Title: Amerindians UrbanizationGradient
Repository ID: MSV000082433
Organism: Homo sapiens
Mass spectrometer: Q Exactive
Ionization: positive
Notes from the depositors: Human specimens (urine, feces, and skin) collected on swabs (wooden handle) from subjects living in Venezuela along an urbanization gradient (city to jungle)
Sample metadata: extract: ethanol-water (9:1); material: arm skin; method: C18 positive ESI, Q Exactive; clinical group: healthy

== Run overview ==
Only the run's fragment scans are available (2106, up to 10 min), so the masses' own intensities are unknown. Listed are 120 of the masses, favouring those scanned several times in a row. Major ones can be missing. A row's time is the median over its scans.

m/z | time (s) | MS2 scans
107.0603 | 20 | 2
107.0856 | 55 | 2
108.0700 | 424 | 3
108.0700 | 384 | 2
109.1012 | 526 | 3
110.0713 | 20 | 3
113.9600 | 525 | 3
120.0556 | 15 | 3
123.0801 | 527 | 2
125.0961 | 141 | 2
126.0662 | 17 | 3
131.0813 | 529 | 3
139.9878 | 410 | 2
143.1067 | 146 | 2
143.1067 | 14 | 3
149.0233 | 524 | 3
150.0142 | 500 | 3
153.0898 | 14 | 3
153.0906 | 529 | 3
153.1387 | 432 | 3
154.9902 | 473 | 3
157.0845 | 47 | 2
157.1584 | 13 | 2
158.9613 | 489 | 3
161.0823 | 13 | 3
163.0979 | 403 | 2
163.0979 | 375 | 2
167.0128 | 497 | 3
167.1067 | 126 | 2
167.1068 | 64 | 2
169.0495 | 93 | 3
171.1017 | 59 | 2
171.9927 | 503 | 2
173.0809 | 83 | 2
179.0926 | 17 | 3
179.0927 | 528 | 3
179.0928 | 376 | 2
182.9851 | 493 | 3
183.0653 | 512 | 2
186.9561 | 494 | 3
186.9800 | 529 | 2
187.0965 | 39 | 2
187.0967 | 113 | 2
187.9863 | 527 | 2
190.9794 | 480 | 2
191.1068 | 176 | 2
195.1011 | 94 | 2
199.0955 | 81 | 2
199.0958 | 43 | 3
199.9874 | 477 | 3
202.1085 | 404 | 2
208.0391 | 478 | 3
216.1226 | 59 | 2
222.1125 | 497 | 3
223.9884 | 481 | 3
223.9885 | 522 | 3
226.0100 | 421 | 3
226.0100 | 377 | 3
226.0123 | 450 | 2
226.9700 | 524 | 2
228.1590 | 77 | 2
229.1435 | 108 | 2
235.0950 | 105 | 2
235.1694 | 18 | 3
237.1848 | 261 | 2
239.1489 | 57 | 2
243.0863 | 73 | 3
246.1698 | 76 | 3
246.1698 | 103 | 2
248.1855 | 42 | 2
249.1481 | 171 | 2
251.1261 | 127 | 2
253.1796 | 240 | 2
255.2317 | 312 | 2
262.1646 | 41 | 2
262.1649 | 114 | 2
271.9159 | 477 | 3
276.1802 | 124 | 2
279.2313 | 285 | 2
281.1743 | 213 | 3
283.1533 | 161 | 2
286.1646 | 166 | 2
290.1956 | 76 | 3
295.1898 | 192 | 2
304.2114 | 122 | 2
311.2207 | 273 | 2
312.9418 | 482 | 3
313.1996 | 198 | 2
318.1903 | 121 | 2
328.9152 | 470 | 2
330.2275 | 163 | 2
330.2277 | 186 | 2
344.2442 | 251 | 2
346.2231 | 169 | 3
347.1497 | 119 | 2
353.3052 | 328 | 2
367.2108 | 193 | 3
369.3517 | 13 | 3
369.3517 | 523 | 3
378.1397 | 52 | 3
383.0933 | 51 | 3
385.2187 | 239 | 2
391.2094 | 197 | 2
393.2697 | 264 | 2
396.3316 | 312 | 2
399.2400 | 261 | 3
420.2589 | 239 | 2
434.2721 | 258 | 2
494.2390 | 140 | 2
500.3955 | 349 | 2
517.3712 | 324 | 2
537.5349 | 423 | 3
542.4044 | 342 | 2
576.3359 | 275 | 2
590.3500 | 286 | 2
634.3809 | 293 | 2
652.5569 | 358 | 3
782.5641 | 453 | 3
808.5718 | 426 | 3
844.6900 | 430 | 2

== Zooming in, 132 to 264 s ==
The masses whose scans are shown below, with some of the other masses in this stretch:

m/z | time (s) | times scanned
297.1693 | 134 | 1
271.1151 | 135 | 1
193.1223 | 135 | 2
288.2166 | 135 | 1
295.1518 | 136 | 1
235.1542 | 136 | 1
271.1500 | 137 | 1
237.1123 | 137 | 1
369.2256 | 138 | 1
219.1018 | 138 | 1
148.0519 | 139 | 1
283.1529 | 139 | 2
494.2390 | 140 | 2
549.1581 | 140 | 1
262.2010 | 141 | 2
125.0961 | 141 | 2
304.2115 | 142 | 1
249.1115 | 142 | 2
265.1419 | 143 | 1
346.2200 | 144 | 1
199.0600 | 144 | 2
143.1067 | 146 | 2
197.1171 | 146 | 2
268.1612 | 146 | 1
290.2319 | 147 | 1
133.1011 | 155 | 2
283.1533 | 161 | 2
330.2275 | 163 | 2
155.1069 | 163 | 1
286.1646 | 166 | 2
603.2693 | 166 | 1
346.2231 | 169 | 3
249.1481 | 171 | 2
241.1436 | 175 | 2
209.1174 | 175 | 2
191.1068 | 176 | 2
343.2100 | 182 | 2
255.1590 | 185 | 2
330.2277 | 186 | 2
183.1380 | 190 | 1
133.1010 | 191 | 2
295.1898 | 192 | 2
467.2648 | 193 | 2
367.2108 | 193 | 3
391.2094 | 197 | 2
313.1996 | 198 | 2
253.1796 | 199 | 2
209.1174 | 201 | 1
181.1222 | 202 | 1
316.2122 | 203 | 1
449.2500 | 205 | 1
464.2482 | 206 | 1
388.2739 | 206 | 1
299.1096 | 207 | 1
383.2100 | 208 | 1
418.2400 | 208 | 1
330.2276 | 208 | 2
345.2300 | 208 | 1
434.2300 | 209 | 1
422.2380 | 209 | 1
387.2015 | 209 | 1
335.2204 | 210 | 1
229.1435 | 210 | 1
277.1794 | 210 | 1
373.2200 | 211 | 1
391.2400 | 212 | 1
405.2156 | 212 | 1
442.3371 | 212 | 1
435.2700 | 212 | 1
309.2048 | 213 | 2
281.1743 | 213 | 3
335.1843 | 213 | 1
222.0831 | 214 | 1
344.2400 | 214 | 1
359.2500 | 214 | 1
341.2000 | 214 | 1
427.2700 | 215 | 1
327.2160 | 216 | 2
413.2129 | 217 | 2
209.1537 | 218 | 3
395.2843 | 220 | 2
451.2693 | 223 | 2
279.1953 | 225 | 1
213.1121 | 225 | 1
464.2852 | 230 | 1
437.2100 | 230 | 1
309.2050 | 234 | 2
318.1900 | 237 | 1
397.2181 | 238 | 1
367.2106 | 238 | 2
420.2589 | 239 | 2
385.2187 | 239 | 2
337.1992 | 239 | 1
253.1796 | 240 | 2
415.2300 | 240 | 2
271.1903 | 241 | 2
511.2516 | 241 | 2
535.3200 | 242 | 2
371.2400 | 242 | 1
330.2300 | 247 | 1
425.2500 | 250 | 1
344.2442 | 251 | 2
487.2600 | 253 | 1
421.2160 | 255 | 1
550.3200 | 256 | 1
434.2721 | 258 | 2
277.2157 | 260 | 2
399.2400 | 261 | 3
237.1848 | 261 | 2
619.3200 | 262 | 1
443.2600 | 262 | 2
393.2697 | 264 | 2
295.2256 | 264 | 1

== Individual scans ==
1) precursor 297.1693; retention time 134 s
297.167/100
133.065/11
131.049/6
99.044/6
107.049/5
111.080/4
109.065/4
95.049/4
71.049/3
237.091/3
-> By mass alone: 71.049 C4H7O+. Formula: undetermined. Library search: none.

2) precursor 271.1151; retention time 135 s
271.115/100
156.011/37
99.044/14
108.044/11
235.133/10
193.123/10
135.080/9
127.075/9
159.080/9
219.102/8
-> Tentative composition C11H20NaO6+. This ion alone may not settle the call. Estimated probability 0.85.
Annotated peaks: 99.044 C5H7O2+ (loss of C6H13NaO4); 127.075 C7H11O2+ (loss of C4H9NaO4); 271.115 C11H20NaO6+ precursor

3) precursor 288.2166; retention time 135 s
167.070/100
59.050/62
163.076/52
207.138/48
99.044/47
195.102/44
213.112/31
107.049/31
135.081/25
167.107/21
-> Ion C15H30NO4+, likely [M+NH4]+ of C15H26O4; structure open. A better scan would help confirm this. Estimated probability 0.75.
Annotated peaks: 59.050 C3H7O+; 99.044 C5H7O2+ (loss of C10H23NO2); 107.049 C7H7O+; 207.138 C13H19O2+

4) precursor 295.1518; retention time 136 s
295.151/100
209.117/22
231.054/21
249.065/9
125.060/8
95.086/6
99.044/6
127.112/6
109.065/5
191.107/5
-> Ion C14H24NaO5+, likely [M+Na]+ of C14H24O5; structure open. A better scan would help confirm this. Estimated probability 0.75.
Annotated peaks: 95.086 C7H11+; 99.044 C5H7O2+ (loss of C9H17NaO3); 109.065 C7H9O+ (loss of C7H15NaO4); 125.060 C7H9O2+ (loss of C7H15NaO3); 127.112 C8H15O+ (loss of C6H9NaO4); 191.107 C12H15O2+; 209.117 C12H17O3+; 295.151 C14H24NaO5+ precursor

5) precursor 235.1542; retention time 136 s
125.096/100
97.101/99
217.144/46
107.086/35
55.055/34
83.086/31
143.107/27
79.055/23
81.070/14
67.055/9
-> A weak lead: MG 8:0;O, C11H22O5, [M+H]+. Estimated probability 0.76.
Annotated peaks: 55.055 C4H7+ (loss of C7H16O5); 67.055 C5H7+; 79.055 C6H7+; 81.070 C6H9+; 83.086 C6H11+ (loss of C5H12O5); 97.101 C7H13+ (loss of C4H10O5); 107.086 C8H11+; 143.107 C8H15O2+ (loss of C3H8O3); 217.144 C11H21O4+ (loss of H2O)

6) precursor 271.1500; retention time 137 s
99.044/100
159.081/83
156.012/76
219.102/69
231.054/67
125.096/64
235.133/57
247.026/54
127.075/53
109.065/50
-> Formula: undetermined. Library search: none.

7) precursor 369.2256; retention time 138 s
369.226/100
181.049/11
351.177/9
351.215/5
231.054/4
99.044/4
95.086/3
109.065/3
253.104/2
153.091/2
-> Ion C18H34NaO6+, likely [M+Na]+ of C18H34O6; structure open. A better scan would help confirm this. Estimated probability 0.88.
Annotated peaks: 95.086 C7H11+; 99.044 C5H7O2+; 109.065 C7H9O+; 153.091 C9H13O2+; 253.104 C11H18NaO5+ (loss of C7H16O); 351.215 C18H32NaO5+ (loss of H2O); 369.226 C18H34NaO6+ precursor

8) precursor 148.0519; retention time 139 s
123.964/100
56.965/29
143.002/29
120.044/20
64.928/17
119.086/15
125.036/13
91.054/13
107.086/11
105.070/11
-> By mass alone: 91.054 C7H7+. Formula: undetermined. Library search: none.

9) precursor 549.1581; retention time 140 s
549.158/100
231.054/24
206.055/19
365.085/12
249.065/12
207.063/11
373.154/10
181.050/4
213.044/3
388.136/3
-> Tentative composition C24H30NaO13+. This spectrum alone may not be enough to confirm it. Estimated probability 0.52.
Annotated peaks: 181.050 C9H9O4+; 206.055 C9H11NaO4+•; 207.063 C9H12NaO4+; 549.158 C24H30NaO13+ precursor

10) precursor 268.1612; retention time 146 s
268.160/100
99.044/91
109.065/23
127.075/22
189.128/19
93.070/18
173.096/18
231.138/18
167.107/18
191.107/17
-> Formula: undetermined. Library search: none.

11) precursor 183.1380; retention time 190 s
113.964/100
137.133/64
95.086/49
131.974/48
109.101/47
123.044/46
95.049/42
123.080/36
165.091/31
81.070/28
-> Ion C11H19O2+, likely [M+H]+ of C11H18O2; structure open. Estimated probability 0.95.
Annotated peaks: 81.070 C6H9+ (loss of C5H10O2); 95.049 C6H7O+ (loss of C5H12O); 95.086 C7H11+ (loss of C4H8O2); 109.101 C8H13+ (loss of C3H6O2); 137.133 C10H17+ (loss of CH2O2)

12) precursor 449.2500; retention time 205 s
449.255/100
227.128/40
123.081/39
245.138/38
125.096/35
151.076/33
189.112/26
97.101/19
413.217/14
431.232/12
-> By mass alone: 97.101 C7H13+. Tentative formulas, best first: C20H37N2O9+ 0.15. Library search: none.

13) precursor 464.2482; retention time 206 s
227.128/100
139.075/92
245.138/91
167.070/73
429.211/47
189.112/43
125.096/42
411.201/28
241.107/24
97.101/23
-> Tentative composition C21H38NO10+.
Annotated peaks: 97.101 C7H13+; 139.075 C8H11O2+; 167.070 C9H11O3+; 189.112 C9H17O4+; 227.128 C12H19O4+; 241.107 C12H17O5+; 245.138 C12H21O5+; 411.201 C21H31O8+ (loss of 2 H2O + NH3); 429.211 C21H33O9+ (loss of H2O + NH3)

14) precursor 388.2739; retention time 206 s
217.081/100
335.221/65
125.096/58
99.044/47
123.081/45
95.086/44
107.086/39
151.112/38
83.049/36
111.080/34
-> By mass alone: 107.086 C8H11+, 95.086 C7H11+, 83.049 C5H7O+. Formula: undetermined. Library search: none.

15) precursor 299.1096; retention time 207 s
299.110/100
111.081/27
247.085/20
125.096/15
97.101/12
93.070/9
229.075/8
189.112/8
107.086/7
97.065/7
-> [M+Na]+ of C12H20O7, probably Triethyl citrate, CCOC(=O)CC(O)(CC(=O)OCC)C(=O)OCC. Estimated probability 0.78.
Annotated peaks: 93.070 C7H9+; 97.065 C6H9O+; 97.101 C7H13+; 107.086 C8H11+ (loss of C4H9NaO7); 111.081 C7H11O+ (loss of C5H9NaO6); 189.112 C9H17O4+ (loss of C3H3NaO3); 299.110 C12H20NaO7+ precursor
Possible structures for C12H20O7 [M+Na]+ (probability): Triethyl citrate, CCOC(=O)CC(O)(CC(=O)OCC)C(=O)OCC: 78%; none of these: 22%

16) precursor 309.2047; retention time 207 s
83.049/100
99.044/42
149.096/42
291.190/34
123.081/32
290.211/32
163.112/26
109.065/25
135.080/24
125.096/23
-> Tentative composition C18H29O4+. A better scan would help confirm this. Estimated probability 0.83.
Annotated peaks: 83.049 C5H7O+; 99.044 C5H7O2+; 109.065 C7H9O+; 163.112 C11H15O+ (loss of C7H14O3)

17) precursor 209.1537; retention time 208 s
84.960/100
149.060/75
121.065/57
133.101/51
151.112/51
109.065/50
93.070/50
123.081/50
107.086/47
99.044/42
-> Ion C13H21O2+, likely [M+H]+ of C13H20O2; structure open. Estimated probability 0.82.
Annotated peaks: 93.070 C7H9+ (loss of C6H12O2); 99.044 C5H7O2+ (loss of C8H14); 107.086 C8H11+ (loss of C5H10O2); 109.065 C7H9O+ (loss of C6H12O); 121.065 C8H9O+ (loss of C5H12O); 151.112 C10H15O+ (loss of C3H6O)

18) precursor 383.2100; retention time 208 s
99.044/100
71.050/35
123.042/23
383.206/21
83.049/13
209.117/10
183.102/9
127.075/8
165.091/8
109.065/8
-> Tentative composition C16H32NO9+. The selected precursor is its M+1 isotope peak. Estimated probability 0.54.

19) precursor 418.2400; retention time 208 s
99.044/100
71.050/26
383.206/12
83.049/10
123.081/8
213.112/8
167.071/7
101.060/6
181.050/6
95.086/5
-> By mass alone: 83.049 C5H7O+, 71.050 C4H7O+. Tentative formulas, best first: C18H37NNaO8+ 0.10. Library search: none.

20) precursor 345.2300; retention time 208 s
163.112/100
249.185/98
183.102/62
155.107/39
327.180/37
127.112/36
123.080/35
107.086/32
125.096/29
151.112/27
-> By mass alone: 151.112 C10H15O+, 107.086 C8H11+. Formula: undetermined. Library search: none.

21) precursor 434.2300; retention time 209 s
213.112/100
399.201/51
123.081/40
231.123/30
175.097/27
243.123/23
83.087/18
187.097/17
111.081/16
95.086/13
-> By mass alone: 95.086 C7H11+. Formula: undetermined. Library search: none.

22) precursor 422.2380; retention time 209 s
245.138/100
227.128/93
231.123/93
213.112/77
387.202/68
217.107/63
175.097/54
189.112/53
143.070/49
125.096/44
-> Tentative composition C19H36NO9+.
Annotated peaks: 143.070 C7H11O3+; 175.097 C8H15O4+; 189.112 C9H17O4+; 213.112 C11H17O4+; 217.107 C10H17O5+; 227.128 C12H19O4+ (loss of C7H17NO5); 231.123 C11H19O5+ (loss of C8H17NO4); 245.138 C12H21O5+ (loss of C7H15NO4); 387.202 C19H31O8+ (loss of H2O + NH3)

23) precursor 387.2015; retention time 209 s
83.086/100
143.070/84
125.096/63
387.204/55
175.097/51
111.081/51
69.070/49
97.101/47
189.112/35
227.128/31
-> Ion C19H31O8+, likely [M+H]+ of C19H30O8; structure open. Estimated probability 0.79.
Annotated peaks: 69.070 C5H9+; 83.086 C6H11+; 97.101 C7H13+; 111.081 C7H11O+; 143.070 C7H11O3+; 175.097 C8H15O4+; 189.112 C9H17O4+ (loss of C10H14O4); 227.128 C12H19O4+ (loss of C7H12O4); 387.204 C19H31O8+ precursor

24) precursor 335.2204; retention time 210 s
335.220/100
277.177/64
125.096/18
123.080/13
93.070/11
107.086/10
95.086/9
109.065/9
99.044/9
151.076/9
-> Ion formula C20H31O4+; adduct and structure open. A better scan would help confirm this. Estimated probability 0.95.
Annotated peaks: 93.070 C7H9+; 95.086 C7H11+; 99.044 C5H7O2+; 107.086 C8H11+; 109.065 C7H9O+; 151.076 C9H11O2+ (loss of C11H20O2); 335.220 C20H31O4+ precursor

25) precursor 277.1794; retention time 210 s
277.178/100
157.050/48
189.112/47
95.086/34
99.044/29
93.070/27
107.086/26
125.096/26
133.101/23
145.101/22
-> Tentative composition C15H26NaO3+. Estimated probability 0.59.
Annotated peaks: 93.070 C7H9+ (loss of C8H17NaO3); 95.086 C7H11+ (loss of C8H15NaO3); 99.044 C5H7O2+ (loss of C10H19NaO); 107.086 C8H11+ (loss of C7H15NaO3); 145.101 C11H13+; 277.178 C15H26NaO3+ precursor

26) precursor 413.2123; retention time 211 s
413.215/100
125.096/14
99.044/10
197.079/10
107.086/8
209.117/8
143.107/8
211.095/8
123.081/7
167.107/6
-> Tentative composition C19H34NaO8+. This ion alone may not settle the call. Estimated probability 0.69.
Annotated peaks: 99.044 C5H7O2+; 107.086 C8H11+; 143.107 C8H15O2+; 167.107 C10H15O2+; 197.079 C8H14NaO4+; 209.117 C12H17O3+; 211.095 C9H16NaO4+; 413.215 C19H34NaO8+ precursor

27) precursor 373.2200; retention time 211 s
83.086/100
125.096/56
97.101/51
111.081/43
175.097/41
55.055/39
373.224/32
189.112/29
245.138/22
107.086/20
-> Tentative composition C19H33O7+. Estimated probability 0.88.
Annotated peaks: 55.055 C4H7+; 83.086 C6H11+; 97.101 C7H13+; 107.086 C8H11+; 111.081 C7H11O+; 175.097 C8H15O4+ (loss of C11H18O3); 189.112 C9H17O4+ (loss of C10H16O3); 245.138 C12H21O5+ (loss of C7H12O2); 373.224 C19H33O7+ precursor

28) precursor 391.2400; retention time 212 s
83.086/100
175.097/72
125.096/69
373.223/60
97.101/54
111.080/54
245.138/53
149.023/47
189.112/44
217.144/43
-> By mass alone: 97.101 C7H13+, 83.086 C6H11+. Formula: undetermined. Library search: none.

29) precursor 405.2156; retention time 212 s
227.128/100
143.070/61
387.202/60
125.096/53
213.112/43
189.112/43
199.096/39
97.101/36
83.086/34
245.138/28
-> By mass alone: 97.101 C7H13+, 83.086 C6H11+. Formula: undetermined. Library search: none.

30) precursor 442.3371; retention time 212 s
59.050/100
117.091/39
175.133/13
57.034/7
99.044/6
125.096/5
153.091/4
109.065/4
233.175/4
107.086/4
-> [M+NH4]+ of C21H44O8, probably PPG (7), CC(O)COC(C)COC(C)COC(C)COC(C)COC(C)COC(C)CO. Estimated probability 0.70.
Annotated peaks: 57.034 C3H5O+; 59.050 C3H7O+; 99.044 C5H7O2+; 107.086 C8H11+; 109.065 C7H9O+; 117.091 C6H13O2+; 153.091 C9H13O2+; 175.133 C9H19O3+; 233.175 C12H25O4+
Possible structures for C21H44O8 [M+NH4]+ (probability): PPG (7), CC(O)COC(C)COC(C)COC(C)COC(C)COC(C)COC(C)CO: 70%; CC(O)COCC(C)OCC(C)OCC(C)OCC(C)OCC(C)OCC(C)O: 5%; none of these: 25%

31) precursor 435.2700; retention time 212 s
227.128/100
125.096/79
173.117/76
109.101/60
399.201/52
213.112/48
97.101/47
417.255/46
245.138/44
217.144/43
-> By mass alone: 109.101 C8H13+, 97.101 C7H13+. Tentative formulas, best first: C20H39N2O8+ 0.11. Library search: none.

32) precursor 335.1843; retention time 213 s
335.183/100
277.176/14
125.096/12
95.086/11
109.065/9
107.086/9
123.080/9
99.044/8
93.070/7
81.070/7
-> Tentative composition C17H28NaO5+. This ion alone may not settle the call. Estimated probability 0.85.
Annotated peaks: 81.070 C6H9+; 93.070 C7H9+; 95.086 C7H11+; 99.044 C5H7O2+; 107.086 C8H11+; 109.065 C7H9O+; 277.176 C15H26NaO3+ (loss of C2H2O2); 335.183 C17H28NaO5+ precursor

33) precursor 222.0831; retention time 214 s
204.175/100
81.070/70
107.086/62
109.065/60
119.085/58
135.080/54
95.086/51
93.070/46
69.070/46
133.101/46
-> Formula: undetermined. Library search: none.

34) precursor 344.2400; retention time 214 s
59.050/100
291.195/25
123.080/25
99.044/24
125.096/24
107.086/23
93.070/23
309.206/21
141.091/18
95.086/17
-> By mass alone: 107.086 C8H11+, 95.086 C7H11+, 93.070 C7H9+, 59.050 C3H7O+. Formula: undetermined. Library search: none.

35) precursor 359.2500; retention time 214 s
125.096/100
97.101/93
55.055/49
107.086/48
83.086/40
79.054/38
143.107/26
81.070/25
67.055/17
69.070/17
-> By mass alone: 107.086 C8H11+, 97.101 C7H13+, 83.086 C6H11+, 81.070 C6H9+, 79.054 C6H7+, 69.070 C5H9+, 67.055 C5H7+, 55.055 C4H7+. Formula: undetermined. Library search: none.

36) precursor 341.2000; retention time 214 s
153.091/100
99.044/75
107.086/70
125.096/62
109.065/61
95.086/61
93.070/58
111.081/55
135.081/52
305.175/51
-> By mass alone: 107.086 C8H11+, 95.086 C7H11+, 93.070 C7H9+. Formula: undetermined. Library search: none.

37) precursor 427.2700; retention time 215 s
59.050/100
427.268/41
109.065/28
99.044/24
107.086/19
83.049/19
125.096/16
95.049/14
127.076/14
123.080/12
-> By mass alone: 107.086 C8H11+, 83.049 C5H7O+, 59.050 C3H7O+. Tentative formulas, best first: C23H39O7+ 0.48. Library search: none. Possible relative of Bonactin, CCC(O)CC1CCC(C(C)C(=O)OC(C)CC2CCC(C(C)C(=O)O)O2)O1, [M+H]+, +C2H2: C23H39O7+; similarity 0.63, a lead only.

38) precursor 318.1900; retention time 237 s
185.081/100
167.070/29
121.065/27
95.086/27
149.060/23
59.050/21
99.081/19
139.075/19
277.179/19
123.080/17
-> Tentative composition C15H28NO6+. Estimated probability 0.59.
Annotated peaks: 59.050 C3H7O+; 95.086 C7H11+; 99.081 C6H11O+; 121.065 C8H9O+; 139.075 C8H11O2+ (loss of C7H17NO4); 149.060 C9H9O2+; 167.070 C9H11O3+; 185.081 C9H13O4+ (loss of C6H15NO2)

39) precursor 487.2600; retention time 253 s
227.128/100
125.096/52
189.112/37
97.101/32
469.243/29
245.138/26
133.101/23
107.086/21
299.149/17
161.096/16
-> By mass alone: 107.086 C8H11+, 97.101 C7H13+. Formula: undetermined. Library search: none.

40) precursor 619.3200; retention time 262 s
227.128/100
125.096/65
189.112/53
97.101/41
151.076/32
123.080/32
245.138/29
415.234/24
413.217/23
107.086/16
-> By mass alone: 107.086 C8H11+, 97.101 C7H13+. Formula: undetermined. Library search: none.

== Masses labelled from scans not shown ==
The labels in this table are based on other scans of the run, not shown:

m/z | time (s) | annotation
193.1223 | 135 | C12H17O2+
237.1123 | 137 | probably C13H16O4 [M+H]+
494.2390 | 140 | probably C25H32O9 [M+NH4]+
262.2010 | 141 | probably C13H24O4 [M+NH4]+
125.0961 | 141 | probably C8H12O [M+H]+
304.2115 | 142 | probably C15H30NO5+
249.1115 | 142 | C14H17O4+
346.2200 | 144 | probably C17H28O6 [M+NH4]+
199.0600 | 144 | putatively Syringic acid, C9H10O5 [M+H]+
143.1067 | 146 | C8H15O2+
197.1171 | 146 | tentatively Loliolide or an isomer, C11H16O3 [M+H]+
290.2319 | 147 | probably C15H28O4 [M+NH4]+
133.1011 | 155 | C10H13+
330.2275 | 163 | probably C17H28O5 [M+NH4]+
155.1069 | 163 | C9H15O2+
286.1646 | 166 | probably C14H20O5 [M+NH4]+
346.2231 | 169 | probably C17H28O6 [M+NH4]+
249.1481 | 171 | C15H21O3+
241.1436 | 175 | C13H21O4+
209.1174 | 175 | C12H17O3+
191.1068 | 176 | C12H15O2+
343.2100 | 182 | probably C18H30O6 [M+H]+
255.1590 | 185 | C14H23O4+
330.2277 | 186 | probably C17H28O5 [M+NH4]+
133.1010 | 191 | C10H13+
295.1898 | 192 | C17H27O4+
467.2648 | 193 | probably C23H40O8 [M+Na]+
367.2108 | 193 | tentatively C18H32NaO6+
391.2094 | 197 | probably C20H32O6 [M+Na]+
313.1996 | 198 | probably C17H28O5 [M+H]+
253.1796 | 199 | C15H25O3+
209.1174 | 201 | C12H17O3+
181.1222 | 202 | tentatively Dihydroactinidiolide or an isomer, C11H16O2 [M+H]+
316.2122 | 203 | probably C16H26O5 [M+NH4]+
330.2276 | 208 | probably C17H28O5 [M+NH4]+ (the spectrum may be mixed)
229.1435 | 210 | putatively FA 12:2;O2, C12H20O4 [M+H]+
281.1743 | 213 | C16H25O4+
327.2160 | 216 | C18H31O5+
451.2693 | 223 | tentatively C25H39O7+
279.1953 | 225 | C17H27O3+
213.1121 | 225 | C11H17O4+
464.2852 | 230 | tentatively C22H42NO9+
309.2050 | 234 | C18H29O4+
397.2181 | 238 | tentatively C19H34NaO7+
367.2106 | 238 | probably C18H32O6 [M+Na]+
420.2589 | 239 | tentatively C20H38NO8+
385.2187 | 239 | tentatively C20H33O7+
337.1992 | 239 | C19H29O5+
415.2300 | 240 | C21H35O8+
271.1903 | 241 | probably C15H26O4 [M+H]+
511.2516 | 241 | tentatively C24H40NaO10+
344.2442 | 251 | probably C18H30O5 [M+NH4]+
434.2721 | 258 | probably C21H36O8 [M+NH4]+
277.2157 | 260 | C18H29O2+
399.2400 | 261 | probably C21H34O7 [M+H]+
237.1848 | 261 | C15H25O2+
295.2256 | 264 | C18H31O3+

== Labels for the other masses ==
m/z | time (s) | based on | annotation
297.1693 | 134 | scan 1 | unknown
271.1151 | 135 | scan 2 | tentatively C11H20NaO6+
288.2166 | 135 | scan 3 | probably C15H26O4 [M+NH4]+
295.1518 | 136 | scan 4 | probably C14H24O5 [M+Na]+
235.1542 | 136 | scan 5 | tentatively MG 8:0;O, C11H22O5 [M+H]+
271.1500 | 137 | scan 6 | unknown
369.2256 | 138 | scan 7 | probably C18H34O6 [M+Na]+
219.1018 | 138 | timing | probably [M+H-H2O]+ of the molecule that gives 237.1123 (C13H16O4)
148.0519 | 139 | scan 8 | unknown
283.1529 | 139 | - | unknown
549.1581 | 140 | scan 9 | tentatively C24H30NaO13+
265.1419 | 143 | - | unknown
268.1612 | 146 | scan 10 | unknown
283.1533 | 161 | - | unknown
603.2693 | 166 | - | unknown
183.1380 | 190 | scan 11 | probably C11H18O2 [M+H]+
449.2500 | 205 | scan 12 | unknown
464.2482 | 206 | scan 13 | tentatively C21H38NO10+
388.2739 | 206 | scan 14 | unknown
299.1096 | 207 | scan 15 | likely Triethyl citrate, C12H20O7 [M+Na]+, usually a lab contaminant
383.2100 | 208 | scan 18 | perhaps an isotope peak of C16H32NO9+
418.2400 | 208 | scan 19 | unknown
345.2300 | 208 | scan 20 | unknown
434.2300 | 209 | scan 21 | unknown
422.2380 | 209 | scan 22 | tentatively C19H36NO9+
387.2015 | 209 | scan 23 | probably C19H30O8 [M+H]+
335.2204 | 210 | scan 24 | probably C20H31O4+
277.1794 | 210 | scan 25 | tentatively C15H26NaO3+
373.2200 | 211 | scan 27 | tentatively C19H33O7+
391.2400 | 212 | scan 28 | unknown
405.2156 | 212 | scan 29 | unknown
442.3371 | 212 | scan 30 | likely PPG (7), C21H44O8 [M+NH4]+, usually a lab contaminant
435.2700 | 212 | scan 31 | unknown
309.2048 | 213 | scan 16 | tentatively C18H29O4+
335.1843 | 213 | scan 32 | tentatively C17H28NaO5+
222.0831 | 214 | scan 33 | unknown
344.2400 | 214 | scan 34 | unknown
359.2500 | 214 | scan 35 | unknown
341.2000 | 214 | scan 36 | unknown
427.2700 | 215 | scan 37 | unknown
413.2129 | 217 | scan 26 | tentatively C19H34NaO8+
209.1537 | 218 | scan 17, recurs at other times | probably C13H20O2 [M+H]+ (perhaps background, or a peak's tail)
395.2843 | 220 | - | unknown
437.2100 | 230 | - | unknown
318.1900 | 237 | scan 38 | tentatively C15H28NO6+
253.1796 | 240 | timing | probably [M+H-H2O]+ of the molecule that gives 271.1903 (C15H26O4)
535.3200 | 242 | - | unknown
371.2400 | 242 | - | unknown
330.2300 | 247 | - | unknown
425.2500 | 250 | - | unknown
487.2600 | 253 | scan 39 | unknown
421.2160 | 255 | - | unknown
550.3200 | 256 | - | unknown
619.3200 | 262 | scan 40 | unknown
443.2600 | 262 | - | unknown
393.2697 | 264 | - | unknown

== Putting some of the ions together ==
- At 137 s, 2 masses probably come from one molecule, C13H16O4: 237.1123 [M+H]+ and 219.1018 [M+H-H2O]+.
- At 241 s, 2 masses probably come from one molecule, C15H26O4: 271.1903 [M+H]+ and 253.1796 [M+H-H2O]+.